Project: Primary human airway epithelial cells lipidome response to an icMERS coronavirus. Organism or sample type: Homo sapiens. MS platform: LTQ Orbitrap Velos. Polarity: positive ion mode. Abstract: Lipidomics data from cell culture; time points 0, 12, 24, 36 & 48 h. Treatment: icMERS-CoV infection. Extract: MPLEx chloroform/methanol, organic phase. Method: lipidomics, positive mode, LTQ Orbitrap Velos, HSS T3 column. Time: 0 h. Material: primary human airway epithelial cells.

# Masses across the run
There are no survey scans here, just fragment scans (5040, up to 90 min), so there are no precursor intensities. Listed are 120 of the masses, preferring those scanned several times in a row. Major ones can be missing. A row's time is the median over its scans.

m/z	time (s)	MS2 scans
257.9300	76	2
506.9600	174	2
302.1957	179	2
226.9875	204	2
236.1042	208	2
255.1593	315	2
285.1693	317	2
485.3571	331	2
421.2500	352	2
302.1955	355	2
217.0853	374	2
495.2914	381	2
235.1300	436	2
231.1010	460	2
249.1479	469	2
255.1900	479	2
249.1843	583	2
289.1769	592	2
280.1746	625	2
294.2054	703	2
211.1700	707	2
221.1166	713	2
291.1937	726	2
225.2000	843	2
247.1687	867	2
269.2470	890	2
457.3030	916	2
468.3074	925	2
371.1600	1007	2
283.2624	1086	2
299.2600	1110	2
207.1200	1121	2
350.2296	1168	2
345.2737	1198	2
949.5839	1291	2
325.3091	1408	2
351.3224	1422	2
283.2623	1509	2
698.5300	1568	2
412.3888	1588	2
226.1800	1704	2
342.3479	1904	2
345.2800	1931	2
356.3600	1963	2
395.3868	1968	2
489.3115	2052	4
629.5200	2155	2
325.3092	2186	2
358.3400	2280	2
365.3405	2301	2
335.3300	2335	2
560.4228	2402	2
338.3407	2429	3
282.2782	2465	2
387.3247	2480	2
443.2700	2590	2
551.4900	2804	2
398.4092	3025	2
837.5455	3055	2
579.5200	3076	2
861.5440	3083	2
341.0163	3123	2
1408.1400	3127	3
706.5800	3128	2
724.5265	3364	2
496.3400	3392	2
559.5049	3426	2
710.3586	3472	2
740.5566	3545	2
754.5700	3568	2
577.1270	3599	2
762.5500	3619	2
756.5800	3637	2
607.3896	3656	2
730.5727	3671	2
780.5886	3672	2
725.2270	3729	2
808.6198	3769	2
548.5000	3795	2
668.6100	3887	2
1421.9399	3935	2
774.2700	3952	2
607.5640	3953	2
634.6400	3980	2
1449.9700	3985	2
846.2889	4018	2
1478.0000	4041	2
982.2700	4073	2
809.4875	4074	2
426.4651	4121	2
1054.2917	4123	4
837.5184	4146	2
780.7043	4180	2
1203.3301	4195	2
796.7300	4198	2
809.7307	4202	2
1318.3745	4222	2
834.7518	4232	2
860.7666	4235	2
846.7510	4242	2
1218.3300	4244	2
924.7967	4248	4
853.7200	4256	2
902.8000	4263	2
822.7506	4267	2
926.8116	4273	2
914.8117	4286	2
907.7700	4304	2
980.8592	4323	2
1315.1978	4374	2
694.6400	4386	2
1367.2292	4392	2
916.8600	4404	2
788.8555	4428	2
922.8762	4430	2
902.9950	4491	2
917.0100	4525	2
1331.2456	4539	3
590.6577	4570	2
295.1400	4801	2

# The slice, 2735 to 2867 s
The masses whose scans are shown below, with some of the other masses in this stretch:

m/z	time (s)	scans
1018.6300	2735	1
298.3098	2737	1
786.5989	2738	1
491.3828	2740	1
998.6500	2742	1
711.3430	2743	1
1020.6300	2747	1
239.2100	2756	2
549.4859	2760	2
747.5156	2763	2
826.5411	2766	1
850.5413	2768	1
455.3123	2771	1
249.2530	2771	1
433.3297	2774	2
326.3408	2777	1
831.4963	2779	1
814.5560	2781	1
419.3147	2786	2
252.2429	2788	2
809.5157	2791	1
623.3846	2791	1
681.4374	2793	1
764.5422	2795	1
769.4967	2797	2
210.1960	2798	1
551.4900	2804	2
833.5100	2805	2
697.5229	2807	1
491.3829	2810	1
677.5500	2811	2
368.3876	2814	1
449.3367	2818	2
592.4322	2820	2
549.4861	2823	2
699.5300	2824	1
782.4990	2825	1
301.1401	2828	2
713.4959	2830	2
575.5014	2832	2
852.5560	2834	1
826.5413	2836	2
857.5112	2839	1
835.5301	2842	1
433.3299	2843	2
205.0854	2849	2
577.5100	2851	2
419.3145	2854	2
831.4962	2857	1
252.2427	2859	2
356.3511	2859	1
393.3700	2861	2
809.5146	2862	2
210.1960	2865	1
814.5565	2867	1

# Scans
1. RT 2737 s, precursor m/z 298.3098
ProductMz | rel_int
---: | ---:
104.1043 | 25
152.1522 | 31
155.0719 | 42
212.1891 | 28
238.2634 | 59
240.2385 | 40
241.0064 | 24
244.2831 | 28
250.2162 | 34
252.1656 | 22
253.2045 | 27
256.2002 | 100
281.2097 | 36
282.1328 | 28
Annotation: Ion formula probably C19H40NO+. Much of the strong signal is not assigned to this ion.

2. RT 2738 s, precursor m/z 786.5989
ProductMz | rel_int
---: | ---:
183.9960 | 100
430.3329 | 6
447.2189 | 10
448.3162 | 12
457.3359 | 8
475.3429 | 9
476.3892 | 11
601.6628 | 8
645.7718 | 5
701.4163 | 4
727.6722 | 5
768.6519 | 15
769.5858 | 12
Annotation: Ion formula probably C44H85NO8P+.

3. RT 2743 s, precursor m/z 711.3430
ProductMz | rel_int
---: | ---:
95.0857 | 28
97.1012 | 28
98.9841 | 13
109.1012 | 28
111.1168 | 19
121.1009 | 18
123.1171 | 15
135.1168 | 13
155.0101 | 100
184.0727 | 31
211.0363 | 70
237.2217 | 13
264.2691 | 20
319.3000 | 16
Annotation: Low-mass fragments fit 135.1168 C10H15+, 123.1171 C9H15+, 121.1009 C9H13+, 111.1168 C8H15+, 109.1012 C8H13+, 97.1012 C7H13+, 95.0857 C7H11+. Ranked ion formulas (unconfirmed): C36H52N2NaO11+ 0.11. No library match.

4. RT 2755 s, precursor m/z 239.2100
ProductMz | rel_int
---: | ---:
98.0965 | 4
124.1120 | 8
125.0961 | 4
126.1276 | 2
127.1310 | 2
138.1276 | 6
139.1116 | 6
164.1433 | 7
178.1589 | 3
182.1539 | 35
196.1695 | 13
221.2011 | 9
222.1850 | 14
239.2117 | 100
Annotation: The ion is C14H27N2O+.
Fragment ions: 239.2117 precursor | 222.1850 C14H24NO+ | 221.2011 C14H25N2+ | 196.1695 C12H22NO+ | 182.1539 C11H20NO+ | 178.1589 C12H20N+ | 164.1433 C11H18N+ | 139.1116 C9H15O+ | 138.1276 C9H16N+ | 126.1276 C8H16N+ | 125.0961 C8H13O+ | 124.1120 C8H14N+ | 98.0965 C6H12N+

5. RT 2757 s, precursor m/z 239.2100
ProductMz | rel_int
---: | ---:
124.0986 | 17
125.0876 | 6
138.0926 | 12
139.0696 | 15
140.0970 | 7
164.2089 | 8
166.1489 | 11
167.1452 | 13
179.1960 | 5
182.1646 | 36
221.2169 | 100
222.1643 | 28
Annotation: The ion is C14H27N2O+. This scan alone may not settle the call. Much of the strong signal is not assigned to this ion.

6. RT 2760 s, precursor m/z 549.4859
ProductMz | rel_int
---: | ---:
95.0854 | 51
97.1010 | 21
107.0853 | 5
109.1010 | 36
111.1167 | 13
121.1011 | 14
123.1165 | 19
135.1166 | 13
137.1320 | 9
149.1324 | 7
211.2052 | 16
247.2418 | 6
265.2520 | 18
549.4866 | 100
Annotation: C35H65O4+; most likely C35H66O5 as [M+H-H2O]+. No structure assigned. Class: Glycerolipids.
Fragment ions: 549.4866 precursor | 265.2520 C18H33O+ | 247.2418 C18H31+ | 211.2052 C14H27O+ | 149.1324 C11H17+ | 137.1320 C10H17+ | 135.1166 C10H15+ | 123.1165 C9H15+ | 121.1011 C9H13+ | 111.1167 C8H15+ | 109.1010 C8H13+ | 107.0853 C8H11+ | 97.1010 C7H13+ | 95.0854 C7H11+

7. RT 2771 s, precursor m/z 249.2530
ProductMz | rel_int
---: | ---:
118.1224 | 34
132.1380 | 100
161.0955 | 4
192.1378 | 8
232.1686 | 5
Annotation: Low-mass fragments fit 132.1380 C7H18NO+, 118.1224 C6H16NO+. No formula scored well. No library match.

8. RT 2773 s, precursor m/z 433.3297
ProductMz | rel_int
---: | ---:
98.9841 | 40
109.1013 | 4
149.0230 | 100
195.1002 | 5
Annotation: Ion formula probably C27H45O4+.
Ranked candidates for C27H44O4 [M+H]+: 2-O-decyl 1-O-nonyl benzene-1,2-dicarboxylate, CCCCCCCCCCOC(=O)c1ccccc1C(=O)OCCCCCCCCC: 0.16 | not listed: 0.84
Fragment ions: 149.0230 C8H5O3+ | 109.1013 C8H13+

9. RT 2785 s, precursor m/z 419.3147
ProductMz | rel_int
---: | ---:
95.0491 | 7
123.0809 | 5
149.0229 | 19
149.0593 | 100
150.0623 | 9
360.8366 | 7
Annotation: C26H43O4+; most likely C26H42O4 as [M+H]+. No structure assigned.
Fragment ions: 149.0593 C9H9O2+ | 149.0229 C8H5O3+ | 123.0809 C8H11O+ | 95.0491 C6H7O+

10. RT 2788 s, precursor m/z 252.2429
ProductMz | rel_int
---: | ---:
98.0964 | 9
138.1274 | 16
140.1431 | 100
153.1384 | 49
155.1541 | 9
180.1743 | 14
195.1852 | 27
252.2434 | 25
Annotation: C15H30N3+; most likely C15H29N3 as [M+H]+. No structure assigned.
Fragment ions: 252.2434 precursor | 195.1852 C12H23N2+ | 180.1743 C12H22N+ | 155.1541 C9H19N2+ | 153.1384 C9H17N2+ | 140.1431 C9H18N+ | 138.1274 C9H16N+ | 98.0964 C6H12N+

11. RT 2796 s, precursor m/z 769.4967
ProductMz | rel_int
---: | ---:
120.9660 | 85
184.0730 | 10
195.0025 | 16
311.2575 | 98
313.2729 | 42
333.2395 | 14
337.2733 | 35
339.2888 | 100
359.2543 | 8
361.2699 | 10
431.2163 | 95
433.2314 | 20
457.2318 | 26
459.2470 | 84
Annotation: Ion formula probably C40H75NaO10P+. Class: Glycerophospholipids.
Fragment ions: 459.2470 C21H41NaO7P+ | 457.2318 C21H39NaO7P+ | 433.2314 C19H39NaO7P+ | 431.2163 C19H37NaO7P+ | 361.2699 C21H38NaO3+ | 359.2543 C21H36NaO3+ | 339.2888 C21H39O3+ | 337.2733 C21H37O3+ | 333.2395 C19H34NaO3+ | 313.2729 C19H37O3+ | 311.2575 C19H35O3+ | 195.0025 C3H9NaO6P+

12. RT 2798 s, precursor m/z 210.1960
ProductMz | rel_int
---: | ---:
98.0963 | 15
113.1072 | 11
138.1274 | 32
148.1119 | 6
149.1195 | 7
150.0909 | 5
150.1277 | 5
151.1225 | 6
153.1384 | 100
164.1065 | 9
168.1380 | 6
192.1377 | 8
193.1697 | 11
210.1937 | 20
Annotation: C12H24N3+; most likely C12H23N3 as [M+H]+. No structure assigned.
Fragment ions: 210.1937 precursor | 193.1697 C12H21N2+ | 153.1384 C9H17N2+ | 151.1225 C9H15N2+ | 150.1277 C10H16N+ | 138.1274 C9H16N+ | 113.1072 C6H13N2+ | 98.0963 C6H12N+

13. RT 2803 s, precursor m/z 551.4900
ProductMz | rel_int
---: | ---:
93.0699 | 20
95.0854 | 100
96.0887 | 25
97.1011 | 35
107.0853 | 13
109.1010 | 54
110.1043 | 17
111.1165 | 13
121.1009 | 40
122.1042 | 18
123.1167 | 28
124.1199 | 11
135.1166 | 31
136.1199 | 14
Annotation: Low-mass fragments fit 135.1166 C10H15+, 123.1167 C9H15+, 121.1009 C9H13+, 111.1165 C8H15+, 109.1010 C8H13+, 107.0853 C8H11+, 97.1011 C7H13+, 95.0854 C7H11+, 93.0699 C7H9+. Ranked ion formulas (unconfirmed): C37H63N2O+ 0.13. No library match.

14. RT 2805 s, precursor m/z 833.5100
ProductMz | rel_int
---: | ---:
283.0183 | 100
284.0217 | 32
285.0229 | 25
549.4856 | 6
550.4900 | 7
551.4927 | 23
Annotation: Ion formula probably C41H79NaO13P+. Class: Glycerophospholipids.
Fragment ions: 283.0183 C6H13NaO9P+

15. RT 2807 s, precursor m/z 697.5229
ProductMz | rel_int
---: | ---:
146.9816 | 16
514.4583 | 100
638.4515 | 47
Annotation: Lipid SM 32:1;O2 (C37H75N2O6P, [M+Na]+); chains and positions are not fixed.
Fragment ions: 638.4515 C34H66NNaO6P+ | 514.4583 C32H61NNaO2+ | 146.9816 C2H5NaO4P+

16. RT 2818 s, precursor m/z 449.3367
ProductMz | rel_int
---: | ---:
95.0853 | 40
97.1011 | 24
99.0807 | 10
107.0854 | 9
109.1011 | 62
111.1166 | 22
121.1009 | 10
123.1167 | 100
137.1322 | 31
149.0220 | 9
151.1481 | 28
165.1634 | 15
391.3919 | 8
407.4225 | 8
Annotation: Low-mass fragments fit 165.1634 C12H21+, 151.1481 C11H19+, 137.1322 C10H17+, 123.1167 C9H15+, 121.1009 C9H13+, 111.1166 C8H15+, 109.1011 C8H13+, 107.0854 C8H11+, 99.0807 C6H11O+, 97.1011 C7H13+, 95.0853 C7H11+. Ranked ion formulas (unconfirmed): C26H45N2O4+ 0.18. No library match.

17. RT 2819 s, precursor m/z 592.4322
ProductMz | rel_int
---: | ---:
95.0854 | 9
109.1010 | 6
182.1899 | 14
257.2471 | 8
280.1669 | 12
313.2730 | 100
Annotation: C31H63NO7P+; most likely C31H62NO7P as [M+H]+. No structure assigned. Class: Glycerophospholipids.
Fragment ions: 313.2730 C19H37O3+ | 280.1669 C12H27NO4P+ | 257.2471 C16H33O2+ | 182.1899 C12H24N+ | 109.1010 C8H13+ | 95.0854 C7H11+

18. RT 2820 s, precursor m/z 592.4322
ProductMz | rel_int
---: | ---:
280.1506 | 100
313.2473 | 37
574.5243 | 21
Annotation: The ion is C31H63NO7P+. This scan alone may not settle the call.

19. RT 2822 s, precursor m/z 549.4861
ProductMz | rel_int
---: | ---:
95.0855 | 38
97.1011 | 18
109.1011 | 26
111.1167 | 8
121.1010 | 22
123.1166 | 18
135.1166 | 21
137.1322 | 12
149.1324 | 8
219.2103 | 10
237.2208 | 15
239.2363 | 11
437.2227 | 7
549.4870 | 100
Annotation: The ion is C35H65O4+. Class: Glycerolipids.
Fragment ions: 549.4870 precursor | 239.2363 C16H31O+ | 237.2208 C16H29O+ | 219.2103 C16H27+ | 149.1324 C11H17+ | 137.1322 C10H17+ | 135.1166 C10H15+ | 123.1166 C9H15+ | 121.1010 C9H13+ | 111.1167 C8H15+ | 109.1011 C8H13+ | 97.1011 C7H13+ | 95.0855 C7H11+

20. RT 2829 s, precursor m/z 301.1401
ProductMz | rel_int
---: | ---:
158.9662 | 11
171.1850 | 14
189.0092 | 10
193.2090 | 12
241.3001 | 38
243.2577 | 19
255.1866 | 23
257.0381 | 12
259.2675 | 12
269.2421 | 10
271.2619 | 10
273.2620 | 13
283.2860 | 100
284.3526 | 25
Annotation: Ion formula probably C16H22NaO4+. Much of the strong signal is not assigned to this ion.

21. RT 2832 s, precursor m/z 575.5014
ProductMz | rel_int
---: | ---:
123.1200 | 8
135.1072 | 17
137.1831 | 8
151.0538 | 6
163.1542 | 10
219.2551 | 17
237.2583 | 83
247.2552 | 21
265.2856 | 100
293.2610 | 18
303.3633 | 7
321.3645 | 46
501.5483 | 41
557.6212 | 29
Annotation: Ion formula probably C37H67O4+. Much of the strong signal is not assigned to this ion.

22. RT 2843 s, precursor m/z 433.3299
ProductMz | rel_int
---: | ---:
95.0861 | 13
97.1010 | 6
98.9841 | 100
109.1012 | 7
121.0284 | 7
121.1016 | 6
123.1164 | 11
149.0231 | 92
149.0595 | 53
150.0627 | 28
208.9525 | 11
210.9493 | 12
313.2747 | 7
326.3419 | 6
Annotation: Ion formula probably C27H45O4+.
Ranked candidates for C27H44O4 [M+H]+: 2-O-decyl 1-O-nonyl benzene-1,2-dicarboxylate, CCCCCCCCCCOC(=O)c1ccccc1C(=O)OCCCCCCCCC: 0.16 | not listed: 0.84
Fragment ions: 313.2747 C19H37O3+ | 149.0595 C9H9O2+ | 149.0231 C8H5O3+ | 123.1164 C9H15+ | 121.1016 C9H13+ | 121.0284 C7H5O2+ | 109.1012 C8H13+ | 97.1010 C7H13+ | 95.0861 C7H11+

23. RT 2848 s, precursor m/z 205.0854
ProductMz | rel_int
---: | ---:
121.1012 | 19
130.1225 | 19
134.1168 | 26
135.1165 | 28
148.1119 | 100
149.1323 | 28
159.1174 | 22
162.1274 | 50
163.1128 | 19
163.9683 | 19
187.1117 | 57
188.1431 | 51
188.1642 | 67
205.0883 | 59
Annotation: Ion formula probably C12H13O3+. The call may need more than this one scan.

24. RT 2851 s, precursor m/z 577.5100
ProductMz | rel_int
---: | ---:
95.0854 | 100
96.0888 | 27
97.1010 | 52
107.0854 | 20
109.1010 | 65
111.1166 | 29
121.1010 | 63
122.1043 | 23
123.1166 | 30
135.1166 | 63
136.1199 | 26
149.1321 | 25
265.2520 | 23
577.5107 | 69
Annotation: Low-mass fragments fit 149.1321 C11H17+, 135.1166 C10H15+, 123.1166 C9H15+, 121.1010 C9H13+, 111.1166 C8H15+, 109.1010 C8H13+, 107.0854 C8H11+, 97.1010 C7H13+, 95.0854 C7H11+. No formula scored well. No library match.

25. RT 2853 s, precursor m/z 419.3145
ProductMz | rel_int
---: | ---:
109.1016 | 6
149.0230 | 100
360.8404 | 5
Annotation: C26H43O4+; most likely C26H42O4 as [M+H]+. No structure assigned. Class: Benzene and substituted derivatives.
Fragment ions: 149.0230 C8H5O3+ | 109.1016 C8H13+

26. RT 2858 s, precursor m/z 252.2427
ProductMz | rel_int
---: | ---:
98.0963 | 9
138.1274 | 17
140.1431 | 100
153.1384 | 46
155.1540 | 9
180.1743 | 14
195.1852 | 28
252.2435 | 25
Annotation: C15H30N3+; most likely C15H29N3 as [M+H]+. No structure assigned.
Fragment ions: 252.2435 precursor | 195.1852 C12H23N2+ | 180.1743 C12H22N+ | 155.1540 C9H19N2+ | 153.1384 C9H17N2+ | 140.1431 C9H18N+ | 138.1274 C9H16N+ | 98.0963 C6H12N+

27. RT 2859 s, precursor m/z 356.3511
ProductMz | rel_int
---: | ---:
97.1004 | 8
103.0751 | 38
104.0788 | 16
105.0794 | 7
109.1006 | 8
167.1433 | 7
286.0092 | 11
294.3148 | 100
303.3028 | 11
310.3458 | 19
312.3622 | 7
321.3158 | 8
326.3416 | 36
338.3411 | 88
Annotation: C22H46NO2+; most likely C22H45NO2 as [M+H]+. No structure assigned.
Fragment ions: 338.3411 C22H44NO+ | 326.3416 C21H44NO+ | 321.3158 C22H41O+ | 312.3622 C21H46N+ | 310.3458 C21H44N+ | 294.3148 C20H40N+ | 167.1433 C11H19O+ | 109.1006 C8H13+ | 103.0751 C5H11O2+ | 97.1004 C7H13+

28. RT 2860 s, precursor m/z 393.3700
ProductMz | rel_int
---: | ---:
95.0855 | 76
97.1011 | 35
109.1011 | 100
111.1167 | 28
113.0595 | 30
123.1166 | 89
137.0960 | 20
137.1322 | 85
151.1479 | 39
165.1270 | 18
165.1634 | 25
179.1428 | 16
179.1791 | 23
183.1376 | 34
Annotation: Ion formula probably C26H49O2+.
Fragment ions: 183.1376 C11H19O2+ | 179.1791 C13H23+ | 179.1428 C12H19O+ | 165.1634 C12H21+ | 165.1270 C11H17O+ | 151.1479 C11H19+ | 137.1322 C10H17+ | 137.0960 C9H13O+ | 123.1166 C9H15+ | 113.0595 C6H9O2+ | 111.1167 C8H15+ | 109.1011 C8H13+ | 97.1011 C7H13+ | 95.0855 C7H11+

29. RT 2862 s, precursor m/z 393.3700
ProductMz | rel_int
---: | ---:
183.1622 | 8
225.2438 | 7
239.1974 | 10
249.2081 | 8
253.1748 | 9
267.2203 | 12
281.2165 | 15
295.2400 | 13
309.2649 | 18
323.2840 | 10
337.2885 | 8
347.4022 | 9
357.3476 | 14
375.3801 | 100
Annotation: Ion formula probably C26H49O2+. This scan alone may not settle the call. Much of the strong signal is not assigned to this ion.

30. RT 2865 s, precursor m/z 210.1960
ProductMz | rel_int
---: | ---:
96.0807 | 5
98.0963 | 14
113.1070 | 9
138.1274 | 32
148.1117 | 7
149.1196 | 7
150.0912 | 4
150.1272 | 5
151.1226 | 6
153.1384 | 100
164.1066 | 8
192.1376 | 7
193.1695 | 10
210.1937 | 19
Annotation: C12H24N3+; most likely C12H23N3 as [M+H]+. No structure assigned.
Fragment ions: 210.1937 precursor | 193.1695 C12H21N2+ | 153.1384 C9H17N2+ | 151.1226 C9H15N2+ | 150.1272 C10H16N+ | 138.1274 C9H16N+ | 113.1070 C6H13N2+ | 98.0963 C6H12N+ | 96.0807 C6H10N+

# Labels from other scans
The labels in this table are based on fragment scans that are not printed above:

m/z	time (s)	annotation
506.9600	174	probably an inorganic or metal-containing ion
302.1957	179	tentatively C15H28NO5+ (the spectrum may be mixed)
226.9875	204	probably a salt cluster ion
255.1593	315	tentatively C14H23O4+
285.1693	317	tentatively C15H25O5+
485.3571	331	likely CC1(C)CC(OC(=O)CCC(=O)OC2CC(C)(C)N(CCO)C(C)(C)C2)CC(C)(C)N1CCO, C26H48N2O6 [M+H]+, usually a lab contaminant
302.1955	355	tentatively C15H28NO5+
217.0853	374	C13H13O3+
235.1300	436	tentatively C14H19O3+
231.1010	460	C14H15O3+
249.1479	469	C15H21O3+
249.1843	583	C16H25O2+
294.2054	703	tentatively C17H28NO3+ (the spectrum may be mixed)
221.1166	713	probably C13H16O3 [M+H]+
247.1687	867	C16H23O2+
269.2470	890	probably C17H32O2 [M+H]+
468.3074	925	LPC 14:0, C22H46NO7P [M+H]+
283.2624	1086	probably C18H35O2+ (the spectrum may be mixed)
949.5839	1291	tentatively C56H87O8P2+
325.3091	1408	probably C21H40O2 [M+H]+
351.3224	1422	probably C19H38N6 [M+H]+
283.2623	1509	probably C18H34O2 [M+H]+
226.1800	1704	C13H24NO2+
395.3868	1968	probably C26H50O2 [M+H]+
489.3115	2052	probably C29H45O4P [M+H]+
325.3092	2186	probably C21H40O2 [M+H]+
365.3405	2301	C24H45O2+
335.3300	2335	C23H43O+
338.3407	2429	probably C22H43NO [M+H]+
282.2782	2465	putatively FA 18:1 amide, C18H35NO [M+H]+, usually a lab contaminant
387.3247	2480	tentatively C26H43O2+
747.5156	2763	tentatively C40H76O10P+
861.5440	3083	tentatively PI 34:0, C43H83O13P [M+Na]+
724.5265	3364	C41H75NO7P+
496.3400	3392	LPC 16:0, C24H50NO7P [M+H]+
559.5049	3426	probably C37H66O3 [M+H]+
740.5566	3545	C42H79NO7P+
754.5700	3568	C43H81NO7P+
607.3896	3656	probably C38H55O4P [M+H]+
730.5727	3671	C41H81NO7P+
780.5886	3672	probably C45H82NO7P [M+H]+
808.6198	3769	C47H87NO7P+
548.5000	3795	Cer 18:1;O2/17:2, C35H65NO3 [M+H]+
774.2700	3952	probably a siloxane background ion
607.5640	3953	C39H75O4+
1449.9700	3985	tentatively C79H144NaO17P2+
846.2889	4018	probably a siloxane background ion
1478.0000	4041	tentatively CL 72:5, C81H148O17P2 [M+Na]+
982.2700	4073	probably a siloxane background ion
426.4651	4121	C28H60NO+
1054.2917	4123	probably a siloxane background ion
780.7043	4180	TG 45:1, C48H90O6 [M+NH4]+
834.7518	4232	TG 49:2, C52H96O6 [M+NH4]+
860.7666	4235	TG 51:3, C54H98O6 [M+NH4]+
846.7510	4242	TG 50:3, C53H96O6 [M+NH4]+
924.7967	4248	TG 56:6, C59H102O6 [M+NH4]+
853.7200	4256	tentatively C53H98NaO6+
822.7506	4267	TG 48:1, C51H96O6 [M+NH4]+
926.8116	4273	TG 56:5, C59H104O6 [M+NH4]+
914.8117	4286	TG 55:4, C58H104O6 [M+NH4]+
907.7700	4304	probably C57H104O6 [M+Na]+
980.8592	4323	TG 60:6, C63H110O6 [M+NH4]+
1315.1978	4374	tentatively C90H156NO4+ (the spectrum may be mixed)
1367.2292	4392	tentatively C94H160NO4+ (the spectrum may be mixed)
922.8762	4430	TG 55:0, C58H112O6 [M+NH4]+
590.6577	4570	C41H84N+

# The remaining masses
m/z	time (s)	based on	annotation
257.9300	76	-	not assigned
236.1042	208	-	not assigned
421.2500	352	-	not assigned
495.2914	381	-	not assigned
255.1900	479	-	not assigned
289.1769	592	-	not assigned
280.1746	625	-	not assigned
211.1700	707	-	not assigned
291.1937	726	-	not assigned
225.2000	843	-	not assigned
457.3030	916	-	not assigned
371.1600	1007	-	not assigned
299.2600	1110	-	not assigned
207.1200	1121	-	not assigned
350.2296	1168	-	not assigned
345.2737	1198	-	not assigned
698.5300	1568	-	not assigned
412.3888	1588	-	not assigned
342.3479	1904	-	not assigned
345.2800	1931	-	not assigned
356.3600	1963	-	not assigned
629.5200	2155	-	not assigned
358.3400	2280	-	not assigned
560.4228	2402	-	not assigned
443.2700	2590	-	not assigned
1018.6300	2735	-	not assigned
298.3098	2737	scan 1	tentatively C19H40NO+ (the spectrum may be mixed)
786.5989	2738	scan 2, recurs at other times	tentatively C44H85NO8P+ (perhaps background, or a peak's tail)
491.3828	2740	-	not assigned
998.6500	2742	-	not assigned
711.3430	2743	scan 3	not assigned
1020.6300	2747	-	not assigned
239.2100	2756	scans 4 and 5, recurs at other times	C14H27N2O+ (perhaps background, or a peak's tail)
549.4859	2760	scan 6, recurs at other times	probably C35H66O5 [M+H-H2O]+ (perhaps background, or a peak's tail)
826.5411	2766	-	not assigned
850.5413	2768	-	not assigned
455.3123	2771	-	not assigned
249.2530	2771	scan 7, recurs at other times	not assigned (perhaps background, or a peak's tail)
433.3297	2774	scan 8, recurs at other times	tentatively C27H45O4+ (perhaps background, or a peak's tail)
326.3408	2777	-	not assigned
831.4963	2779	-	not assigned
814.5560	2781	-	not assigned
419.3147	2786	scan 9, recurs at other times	probably C26H42O4 [M+H]+ (perhaps background, or a peak's tail)
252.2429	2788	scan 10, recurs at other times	probably C15H29N3 [M+H]+ (perhaps background, or a peak's tail)
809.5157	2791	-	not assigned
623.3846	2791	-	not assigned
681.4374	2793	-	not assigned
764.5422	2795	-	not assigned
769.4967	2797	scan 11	tentatively C40H75NaO10P+
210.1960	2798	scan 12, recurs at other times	probably C12H23N3 [M+H]+ (perhaps background, or a peak's tail)
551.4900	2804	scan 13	not assigned
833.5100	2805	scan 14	tentatively C41H79NaO13P+
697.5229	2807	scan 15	SM 32:1;O2, C37H75N2O6P [M+Na]+
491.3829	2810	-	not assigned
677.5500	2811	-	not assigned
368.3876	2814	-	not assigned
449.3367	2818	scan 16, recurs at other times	not assigned (perhaps background, or a peak's tail)
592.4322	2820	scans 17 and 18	probably C31H62NO7P [M+H]+
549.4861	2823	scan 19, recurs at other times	C35H65O4+ (perhaps background, or a peak's tail)
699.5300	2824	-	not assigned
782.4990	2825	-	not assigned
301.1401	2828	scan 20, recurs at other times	tentatively C16H22NaO4+ (the spectrum may be mixed) (perhaps background, or a peak's tail)
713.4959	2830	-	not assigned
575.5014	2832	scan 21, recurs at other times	tentatively C37H67O4+ (the spectrum may be mixed) (perhaps background, or a peak's tail)
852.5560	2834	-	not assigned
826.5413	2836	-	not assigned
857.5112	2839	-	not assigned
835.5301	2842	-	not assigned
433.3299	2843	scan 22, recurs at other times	tentatively C27H45O4+ (perhaps background, or a peak's tail)
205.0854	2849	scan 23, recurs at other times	tentatively C12H13O3+ (perhaps background, or a peak's tail)
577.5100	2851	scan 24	not assigned
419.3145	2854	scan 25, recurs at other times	probably C26H42O4 [M+H]+ (perhaps background, or a peak's tail)
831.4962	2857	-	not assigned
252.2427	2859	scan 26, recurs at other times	probably C15H29N3 [M+H]+ (perhaps background, or a peak's tail)
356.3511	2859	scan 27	probably C22H45NO2 [M+H]+
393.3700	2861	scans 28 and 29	tentatively C26H49O2+
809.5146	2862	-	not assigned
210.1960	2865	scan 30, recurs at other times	probably C12H23N3 [M+H]+ (perhaps background, or a peak's tail)
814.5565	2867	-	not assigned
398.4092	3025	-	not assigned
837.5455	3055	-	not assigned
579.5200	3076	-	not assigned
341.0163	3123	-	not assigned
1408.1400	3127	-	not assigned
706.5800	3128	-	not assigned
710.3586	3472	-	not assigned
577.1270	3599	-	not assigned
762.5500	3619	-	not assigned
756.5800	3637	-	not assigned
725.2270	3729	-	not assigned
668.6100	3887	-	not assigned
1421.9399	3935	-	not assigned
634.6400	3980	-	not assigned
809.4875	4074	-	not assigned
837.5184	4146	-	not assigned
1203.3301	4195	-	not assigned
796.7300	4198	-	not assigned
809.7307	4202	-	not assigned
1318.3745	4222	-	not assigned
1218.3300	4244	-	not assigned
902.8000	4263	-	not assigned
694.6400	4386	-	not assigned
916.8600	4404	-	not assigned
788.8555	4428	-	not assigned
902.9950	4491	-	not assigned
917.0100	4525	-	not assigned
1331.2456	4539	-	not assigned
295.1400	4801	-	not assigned